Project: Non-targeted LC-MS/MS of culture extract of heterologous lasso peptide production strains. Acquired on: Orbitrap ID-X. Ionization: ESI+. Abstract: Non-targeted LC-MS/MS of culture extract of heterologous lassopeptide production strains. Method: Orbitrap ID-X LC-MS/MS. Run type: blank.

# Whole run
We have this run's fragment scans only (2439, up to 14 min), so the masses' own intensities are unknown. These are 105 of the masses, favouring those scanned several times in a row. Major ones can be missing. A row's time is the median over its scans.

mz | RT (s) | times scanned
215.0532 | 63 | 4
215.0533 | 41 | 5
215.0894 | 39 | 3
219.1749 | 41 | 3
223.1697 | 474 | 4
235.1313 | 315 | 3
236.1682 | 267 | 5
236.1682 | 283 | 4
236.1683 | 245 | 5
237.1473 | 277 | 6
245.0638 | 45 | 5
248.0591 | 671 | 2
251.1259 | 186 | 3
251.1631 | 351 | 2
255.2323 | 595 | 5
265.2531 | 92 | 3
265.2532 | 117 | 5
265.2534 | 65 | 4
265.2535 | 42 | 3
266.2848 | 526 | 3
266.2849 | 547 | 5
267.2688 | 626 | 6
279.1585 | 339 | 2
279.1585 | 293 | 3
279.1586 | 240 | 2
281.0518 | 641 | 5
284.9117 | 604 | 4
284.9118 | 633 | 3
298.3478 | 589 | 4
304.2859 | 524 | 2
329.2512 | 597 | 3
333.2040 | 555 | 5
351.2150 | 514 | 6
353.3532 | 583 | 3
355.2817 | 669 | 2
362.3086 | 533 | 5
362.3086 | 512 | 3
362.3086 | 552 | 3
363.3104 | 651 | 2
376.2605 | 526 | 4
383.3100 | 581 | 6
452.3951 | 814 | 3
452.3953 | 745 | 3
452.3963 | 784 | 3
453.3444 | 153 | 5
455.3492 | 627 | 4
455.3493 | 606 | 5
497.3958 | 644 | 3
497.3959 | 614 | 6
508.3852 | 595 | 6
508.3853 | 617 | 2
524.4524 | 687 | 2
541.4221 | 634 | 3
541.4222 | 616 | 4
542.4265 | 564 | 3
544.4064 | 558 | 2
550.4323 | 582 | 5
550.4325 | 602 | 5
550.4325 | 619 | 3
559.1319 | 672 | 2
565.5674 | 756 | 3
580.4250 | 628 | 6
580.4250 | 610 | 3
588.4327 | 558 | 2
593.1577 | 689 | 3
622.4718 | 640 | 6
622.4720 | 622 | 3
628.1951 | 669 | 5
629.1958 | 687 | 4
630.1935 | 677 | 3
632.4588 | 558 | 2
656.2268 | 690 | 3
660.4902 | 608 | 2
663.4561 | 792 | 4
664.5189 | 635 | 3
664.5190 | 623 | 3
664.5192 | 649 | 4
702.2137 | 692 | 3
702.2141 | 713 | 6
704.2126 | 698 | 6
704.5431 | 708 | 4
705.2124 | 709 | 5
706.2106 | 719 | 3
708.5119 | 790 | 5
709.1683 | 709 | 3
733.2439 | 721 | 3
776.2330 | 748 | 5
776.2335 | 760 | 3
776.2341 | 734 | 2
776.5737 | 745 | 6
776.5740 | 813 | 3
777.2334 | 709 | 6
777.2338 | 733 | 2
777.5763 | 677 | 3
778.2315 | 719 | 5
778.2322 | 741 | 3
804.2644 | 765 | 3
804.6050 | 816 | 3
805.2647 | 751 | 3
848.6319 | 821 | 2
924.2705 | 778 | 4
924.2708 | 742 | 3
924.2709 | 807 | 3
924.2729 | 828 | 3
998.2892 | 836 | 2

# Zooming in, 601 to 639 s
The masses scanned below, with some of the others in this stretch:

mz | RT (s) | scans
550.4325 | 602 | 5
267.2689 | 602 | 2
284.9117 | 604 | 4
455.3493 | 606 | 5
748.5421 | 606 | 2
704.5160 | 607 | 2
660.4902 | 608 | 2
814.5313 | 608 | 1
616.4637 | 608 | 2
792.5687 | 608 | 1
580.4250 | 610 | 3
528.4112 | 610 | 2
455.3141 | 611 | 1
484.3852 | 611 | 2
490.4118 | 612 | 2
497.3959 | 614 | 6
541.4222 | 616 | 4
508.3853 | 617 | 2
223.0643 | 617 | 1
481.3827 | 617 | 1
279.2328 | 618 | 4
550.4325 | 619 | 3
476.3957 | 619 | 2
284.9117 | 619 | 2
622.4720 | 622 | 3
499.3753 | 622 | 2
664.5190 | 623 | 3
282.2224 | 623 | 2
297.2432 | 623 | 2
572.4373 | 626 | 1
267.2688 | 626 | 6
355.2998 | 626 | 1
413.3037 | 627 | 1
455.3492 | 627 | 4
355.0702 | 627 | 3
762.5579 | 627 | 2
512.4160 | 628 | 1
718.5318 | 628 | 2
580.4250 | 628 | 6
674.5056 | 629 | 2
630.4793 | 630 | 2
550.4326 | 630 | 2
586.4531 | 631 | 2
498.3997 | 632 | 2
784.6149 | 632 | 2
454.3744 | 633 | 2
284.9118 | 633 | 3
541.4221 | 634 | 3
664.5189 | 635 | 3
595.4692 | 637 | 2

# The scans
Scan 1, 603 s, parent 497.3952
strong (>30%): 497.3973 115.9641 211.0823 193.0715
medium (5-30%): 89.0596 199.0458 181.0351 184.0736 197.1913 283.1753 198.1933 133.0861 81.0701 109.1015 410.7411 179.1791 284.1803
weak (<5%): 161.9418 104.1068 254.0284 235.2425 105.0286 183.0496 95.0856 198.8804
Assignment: Low-mass fragments fit 109.1015 C8H13+, 104.1068 C5H14NO+, 95.0856 C7H11+, 89.0596 C4H9O2+, 81.0701 C6H9+. Often a marker: 89.0596 (polyethylene glycol unit); isomers are possible.

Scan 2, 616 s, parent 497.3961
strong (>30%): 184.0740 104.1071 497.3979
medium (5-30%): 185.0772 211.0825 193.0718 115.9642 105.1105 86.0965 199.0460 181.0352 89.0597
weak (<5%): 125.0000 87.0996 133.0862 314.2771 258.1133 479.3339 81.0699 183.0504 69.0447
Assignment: Low-mass fragments fit 104.1071 C5H14NO+, 89.0597 C4H9O2+, 86.0965 C5H12N+. Often a marker: 104.1071 (choline); isomers are possible.

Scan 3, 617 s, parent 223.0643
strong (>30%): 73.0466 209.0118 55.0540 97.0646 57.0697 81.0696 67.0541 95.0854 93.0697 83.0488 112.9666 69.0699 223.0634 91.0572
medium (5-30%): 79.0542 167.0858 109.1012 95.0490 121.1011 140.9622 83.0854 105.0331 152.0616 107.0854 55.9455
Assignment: Low-mass fragments fit 107.0854 C8H11+, 95.0854 C7H11+, 93.0697 C7H9+, 83.0854 C6H11+, 81.0696 C6H9+, 79.0542 C6H7+, 69.0699 C5H9+, 67.0541 C5H7+, 57.0697 C4H9+, 55.0540 C4H7+.

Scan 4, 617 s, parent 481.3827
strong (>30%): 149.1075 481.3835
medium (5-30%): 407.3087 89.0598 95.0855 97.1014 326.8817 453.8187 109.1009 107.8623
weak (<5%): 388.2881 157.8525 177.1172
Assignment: Low-mass fragments fit 149.1075 C9H13N2+, 109.1009 C8H13+, 97.1014 C7H13+, 95.0855 C7H11+, 89.0598 C4H9O2+. Tentative formulas, best first: C28H53N2O2S+ 0.11.

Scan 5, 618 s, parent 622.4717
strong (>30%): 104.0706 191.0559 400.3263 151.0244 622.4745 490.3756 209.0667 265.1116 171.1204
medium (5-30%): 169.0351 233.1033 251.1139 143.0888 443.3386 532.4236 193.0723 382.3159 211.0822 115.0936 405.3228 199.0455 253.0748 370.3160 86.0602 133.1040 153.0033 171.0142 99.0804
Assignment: Low-mass fragments fit 104.0706 C4H10NO2+, 86.0602 C4H8NO+.

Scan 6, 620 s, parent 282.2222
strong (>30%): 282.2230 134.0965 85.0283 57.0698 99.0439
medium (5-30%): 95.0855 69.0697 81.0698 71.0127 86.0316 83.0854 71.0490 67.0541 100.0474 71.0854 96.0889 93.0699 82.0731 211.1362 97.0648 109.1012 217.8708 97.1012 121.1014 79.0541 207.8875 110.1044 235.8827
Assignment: Low-mass fragments fit 134.0965 C9H12N+, 121.1014 C9H13+, 109.1012 C8H13+, 97.1012 C7H13+, 95.0855 C7H11+, 93.0699 C7H9+, 83.0854 C6H11+, 81.0698 C6H9+, 79.0541 C6H7+, 71.0854 C5H11+, 71.0127 C3H3O2+, 69.0697 C5H9+, 67.0541 C5H7+, 57.0698 C4H9+.

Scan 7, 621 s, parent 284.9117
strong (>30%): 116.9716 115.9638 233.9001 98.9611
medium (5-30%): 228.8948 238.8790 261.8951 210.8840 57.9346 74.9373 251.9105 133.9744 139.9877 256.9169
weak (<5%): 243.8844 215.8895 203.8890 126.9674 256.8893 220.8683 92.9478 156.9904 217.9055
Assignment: Reads as inorganic or metal-containing ion. Estimated probability 0.80.

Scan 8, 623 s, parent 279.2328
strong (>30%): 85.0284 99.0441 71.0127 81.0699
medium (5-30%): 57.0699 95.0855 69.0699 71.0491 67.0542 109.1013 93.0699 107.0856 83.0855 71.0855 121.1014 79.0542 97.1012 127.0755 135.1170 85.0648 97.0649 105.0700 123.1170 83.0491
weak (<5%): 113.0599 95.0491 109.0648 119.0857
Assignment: Composition C18H31O2+; not identified further. Estimated probability 1.00.
Fragment ions: 135.1170 C10H15+ | 127.0755 C7H11O2+ | 123.1170 C9H15+ | 121.1014 C9H13+ | 119.0857 C9H11+ | 113.0599 C6H9O2+ | 109.1013 C8H13+ | 109.0648 C7H9O+ | 107.0856 C8H11+ | 105.0700 C8H9+ | 99.0441 C5H7O2+ | 97.1012 C7H13+ | 97.0649 C6H9O+ | 95.0855 C7H11+ | 95.0491 C6H7O+ | 93.0699 C7H9+ | 85.0648 C5H9O+ | 85.0284 C4H5O2+ | 83.0855 C6H11+ | 83.0491 C5H7O+ | 81.0699 C6H9+ | 79.0542 C6H7+ | 71.0855 C5H11+ | 71.0491 C4H7O+ | 71.0127 C3H3O2+ | 69.0699 C5H9+ | 67.0542 C5H7+ | 57.0699 C4H9+

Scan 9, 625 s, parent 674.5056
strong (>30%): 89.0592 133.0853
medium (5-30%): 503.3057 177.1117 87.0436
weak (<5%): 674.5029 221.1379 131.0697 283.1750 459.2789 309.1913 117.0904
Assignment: C33H72NO12+; most likely C33H68O12 as [M+NH4]+. No structure assigned. Estimated probability 0.95. Likely class: Organooxygen compounds.
Structure candidates for C33H68O12 [M+NH4]+, most likely first: CCCCCCCCCCCOCCOCCOCCOCCOCCOCCOCCOCCOCCOCCOCCO 0.26 | CCCCCCCCCC(C)OCCOCCOCCOCCOCCOCCOCCOCCOCCOCCOCCO (in silico) 0.04 | not listed 0.70
Fragment ions: 674.5029 precursor | 503.3057 C22H47O12+ | 177.1117 C8H17O4+ | 89.0592 C4H9O2+ | 87.0436 C4H7O2+

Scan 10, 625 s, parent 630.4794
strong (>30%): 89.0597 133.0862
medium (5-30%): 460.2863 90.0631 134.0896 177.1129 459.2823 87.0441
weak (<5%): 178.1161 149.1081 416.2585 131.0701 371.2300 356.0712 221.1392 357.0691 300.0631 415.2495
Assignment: C31H68NO11+; most likely C31H64O11 as [M+NH4]+. No structure assigned. Estimated probability 0.92.
Structure candidates for C31H64O11 [M+NH4]+, most likely first: CCCCCCCCCCCOCCOCCOCCOCCOCCOCCOCCOCCOCCOCCO 0.25 | CCCCCC(CCCCC)OCCOCCOCCOCCOCCOCCOCCOCCOCCOCCO 0.10 | CCCCCCCCCC(C)OCCOCCOCCOCCOCCOCCOCCOCCOCCOCCO (in silico) 0.03 | not listed 0.62
Fragment ions: 459.2823 C20H43O11+ | 177.1129 C8H17O4+ | 89.0597 C4H9O2+ | 87.0441 C4H7O2+

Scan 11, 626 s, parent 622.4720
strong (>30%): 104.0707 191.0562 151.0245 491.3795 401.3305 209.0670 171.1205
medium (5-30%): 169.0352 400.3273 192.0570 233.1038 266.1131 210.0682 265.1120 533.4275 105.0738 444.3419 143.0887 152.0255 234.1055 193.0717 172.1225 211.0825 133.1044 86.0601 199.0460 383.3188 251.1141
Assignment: Low-mass fragments fit 104.0707 C4H10NO2+, 86.0601 C4H8NO+.

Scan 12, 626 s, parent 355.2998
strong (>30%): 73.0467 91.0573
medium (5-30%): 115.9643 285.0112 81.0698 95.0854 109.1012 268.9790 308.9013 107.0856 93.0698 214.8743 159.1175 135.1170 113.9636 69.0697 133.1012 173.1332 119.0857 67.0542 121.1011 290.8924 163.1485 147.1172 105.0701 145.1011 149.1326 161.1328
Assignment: Low-mass fragments fit 173.1332 C13H17+, 163.1485 C12H19+, 161.1328 C12H17+, 159.1175 C12H15+, 149.1326 C11H17+, 147.1172 C11H15+, 145.1011 C11H13+, 135.1170 C10H15+, 121.1011 C9H13+, 119.0857 C9H11+, 109.1012 C8H13+, 107.0856 C8H11+, 105.0701 C8H9+, 95.0854 C7H11+, 93.0698 C7H9+, 81.0698 C6H9+, 69.0697 C5H9+, 67.0542 C5H7+.

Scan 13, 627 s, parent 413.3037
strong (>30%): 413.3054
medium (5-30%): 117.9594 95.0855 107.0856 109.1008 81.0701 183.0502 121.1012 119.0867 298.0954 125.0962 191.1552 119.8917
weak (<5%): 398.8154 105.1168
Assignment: Best ion formula, uncertain: C27H41O3+. This spectrum alone may not be enough to confirm it.

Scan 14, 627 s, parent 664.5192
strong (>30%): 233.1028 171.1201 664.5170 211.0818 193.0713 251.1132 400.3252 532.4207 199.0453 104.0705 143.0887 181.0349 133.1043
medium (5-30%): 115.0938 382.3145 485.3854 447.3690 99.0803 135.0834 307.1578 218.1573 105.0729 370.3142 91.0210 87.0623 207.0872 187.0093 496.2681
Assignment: Low-mass fragments fit 104.0705 C4H10NO2+.

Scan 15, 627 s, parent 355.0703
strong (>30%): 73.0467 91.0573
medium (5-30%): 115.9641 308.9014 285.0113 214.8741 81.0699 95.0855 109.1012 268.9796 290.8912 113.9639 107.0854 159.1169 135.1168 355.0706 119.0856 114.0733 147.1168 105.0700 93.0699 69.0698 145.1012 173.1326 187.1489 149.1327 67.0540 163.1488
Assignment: Reads as siloxane background ion. A better scan would help confirm this. Estimated probability 0.93.

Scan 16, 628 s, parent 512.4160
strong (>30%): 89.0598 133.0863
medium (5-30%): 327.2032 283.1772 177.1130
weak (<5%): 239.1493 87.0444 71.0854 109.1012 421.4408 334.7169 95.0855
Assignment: C26H58NO8+; most likely C26H54O8 as [M+NH4]+. No structure assigned. Estimated probability 0.96. Likely class: Organooxygen compounds.
Fragment ions: 327.2032 C14H31O8+ | 177.1130 C8H17O4+ | 89.0598 C4H9O2+

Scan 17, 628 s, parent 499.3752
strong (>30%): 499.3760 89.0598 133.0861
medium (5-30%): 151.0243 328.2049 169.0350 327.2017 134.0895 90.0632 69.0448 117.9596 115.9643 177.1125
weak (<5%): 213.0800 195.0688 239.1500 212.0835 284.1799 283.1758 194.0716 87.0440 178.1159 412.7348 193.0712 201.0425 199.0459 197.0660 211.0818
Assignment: Low-mass fragments fit 89.0598 C4H9O2+, 69.0448 C3H5N2+. Often a marker: 89.0598 (polyethylene glycol unit); isomers are possible.

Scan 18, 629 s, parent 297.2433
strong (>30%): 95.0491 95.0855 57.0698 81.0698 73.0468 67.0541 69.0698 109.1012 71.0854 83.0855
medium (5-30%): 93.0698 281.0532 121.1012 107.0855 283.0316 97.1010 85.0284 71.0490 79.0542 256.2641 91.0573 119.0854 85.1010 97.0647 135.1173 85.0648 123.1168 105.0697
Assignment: Composition C18H33O3+; not identified further. Estimated probability 1.00.
Fragment ions: 135.1173 C10H15+ | 123.1168 C9H15+ | 121.1012 C9H13+ | 119.0854 C9H11+ | 109.1012 C8H13+ | 107.0855 C8H11+ | 105.0697 C8H9+ | 97.1010 C7H13+ | 97.0647 C6H9O+ | 95.0855 C7H11+ | 95.0491 C6H7O+ | 93.0698 C7H9+ | 85.1010 C6H13+ | 85.0648 C5H9O+ | 85.0284 C4H5O2+ | 83.0855 C6H11+ | 81.0698 C6H9+ | 79.0542 C6H7+ | 71.0854 C5H11+ | 71.0490 C4H7O+ | 69.0698 C5H9+ | 67.0541 C5H7+ | 57.0698 C4H9+

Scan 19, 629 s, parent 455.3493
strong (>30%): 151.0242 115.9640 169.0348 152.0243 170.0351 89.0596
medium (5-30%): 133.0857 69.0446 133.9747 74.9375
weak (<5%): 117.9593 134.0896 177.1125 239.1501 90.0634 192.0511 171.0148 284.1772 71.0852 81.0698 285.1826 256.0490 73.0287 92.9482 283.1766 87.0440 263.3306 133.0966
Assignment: Low-mass fragments fit 89.0596 C4H9O2+, 69.0446 C3H5N2+. Often a marker: 89.0596 (polyethylene glycol unit); isomers are possible.

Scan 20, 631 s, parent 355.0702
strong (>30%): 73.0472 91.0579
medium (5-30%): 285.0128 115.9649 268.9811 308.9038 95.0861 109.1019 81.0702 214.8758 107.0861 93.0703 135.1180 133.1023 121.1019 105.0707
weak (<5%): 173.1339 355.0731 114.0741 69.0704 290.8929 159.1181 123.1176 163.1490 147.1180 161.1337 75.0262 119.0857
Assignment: Reads as siloxane background ion. Estimated probability 0.95.

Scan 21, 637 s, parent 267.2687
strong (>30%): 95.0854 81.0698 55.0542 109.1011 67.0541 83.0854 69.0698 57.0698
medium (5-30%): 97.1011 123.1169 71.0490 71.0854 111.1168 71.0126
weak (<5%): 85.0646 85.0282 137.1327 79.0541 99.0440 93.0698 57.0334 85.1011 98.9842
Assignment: Tentatively the lipid FOH 18:2 (C18H34O, [M+H]+). Estimated probability 0.53.
Fragment ions: 123.1169 C9H15+ | 111.1168 C8H15+ | 109.1011 C8H13+ | 97.1011 C7H13+ | 95.0854 C7H11+ | 85.0646 C5H9O+ | 83.0854 C6H11+ | 81.0698 C6H9+ | 71.0854 C5H11+ | 71.0490 C4H7O+ | 69.0698 C5H9+ | 67.0541 C5H7+ | 57.0698 C4H9+ | 55.0542 C4H7+

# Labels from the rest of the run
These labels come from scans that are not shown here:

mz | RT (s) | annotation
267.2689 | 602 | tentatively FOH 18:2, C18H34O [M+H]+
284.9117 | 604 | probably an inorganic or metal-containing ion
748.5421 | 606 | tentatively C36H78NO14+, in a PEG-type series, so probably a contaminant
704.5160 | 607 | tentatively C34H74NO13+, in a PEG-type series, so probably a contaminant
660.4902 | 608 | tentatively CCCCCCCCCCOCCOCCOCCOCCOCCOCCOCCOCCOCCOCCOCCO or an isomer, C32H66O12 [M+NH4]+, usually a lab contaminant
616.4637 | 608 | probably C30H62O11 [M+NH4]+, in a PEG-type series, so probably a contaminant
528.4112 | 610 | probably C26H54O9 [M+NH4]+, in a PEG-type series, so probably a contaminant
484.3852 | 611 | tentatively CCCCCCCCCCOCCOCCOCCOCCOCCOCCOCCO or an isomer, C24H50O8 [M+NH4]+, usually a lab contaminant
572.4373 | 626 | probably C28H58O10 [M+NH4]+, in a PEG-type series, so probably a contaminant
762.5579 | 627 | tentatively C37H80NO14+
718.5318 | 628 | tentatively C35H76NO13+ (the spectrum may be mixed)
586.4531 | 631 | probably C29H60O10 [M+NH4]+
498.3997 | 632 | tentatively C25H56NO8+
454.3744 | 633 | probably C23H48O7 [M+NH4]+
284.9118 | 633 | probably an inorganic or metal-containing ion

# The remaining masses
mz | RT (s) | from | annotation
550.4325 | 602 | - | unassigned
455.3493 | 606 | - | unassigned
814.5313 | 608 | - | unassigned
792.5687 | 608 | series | probably a PEG-type polymer or detergent, in a series with steps of C2H4O
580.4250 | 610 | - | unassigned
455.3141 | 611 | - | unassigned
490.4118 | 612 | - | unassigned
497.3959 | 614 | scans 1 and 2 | unassigned
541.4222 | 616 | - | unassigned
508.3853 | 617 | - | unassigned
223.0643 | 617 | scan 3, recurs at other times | unassigned (perhaps background, or a peak's tail)
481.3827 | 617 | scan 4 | unassigned
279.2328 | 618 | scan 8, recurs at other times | C18H31O2+ (perhaps background, or a peak's tail)
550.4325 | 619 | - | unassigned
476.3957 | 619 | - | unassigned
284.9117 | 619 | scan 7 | probably an inorganic or metal-containing ion
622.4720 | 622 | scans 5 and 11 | unassigned
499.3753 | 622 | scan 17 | unassigned
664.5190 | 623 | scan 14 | unassigned
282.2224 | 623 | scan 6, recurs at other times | unassigned (perhaps background, or a peak's tail)
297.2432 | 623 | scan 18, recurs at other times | C18H33O3+ (perhaps background, or a peak's tail)
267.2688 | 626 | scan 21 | tentatively FOH 18:2, C18H34O [M+H]+
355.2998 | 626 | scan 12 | unassigned
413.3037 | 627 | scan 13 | tentatively C27H41O3+
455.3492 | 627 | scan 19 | unassigned
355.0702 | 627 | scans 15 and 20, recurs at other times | probably a siloxane background ion (perhaps background, or a peak's tail)
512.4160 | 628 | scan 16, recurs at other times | probably C26H54O8 [M+NH4]+ (perhaps background, or a peak's tail)
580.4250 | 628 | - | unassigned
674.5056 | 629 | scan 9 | probably C33H68O12 [M+NH4]+
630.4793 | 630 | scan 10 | probably C31H64O11 [M+NH4]+
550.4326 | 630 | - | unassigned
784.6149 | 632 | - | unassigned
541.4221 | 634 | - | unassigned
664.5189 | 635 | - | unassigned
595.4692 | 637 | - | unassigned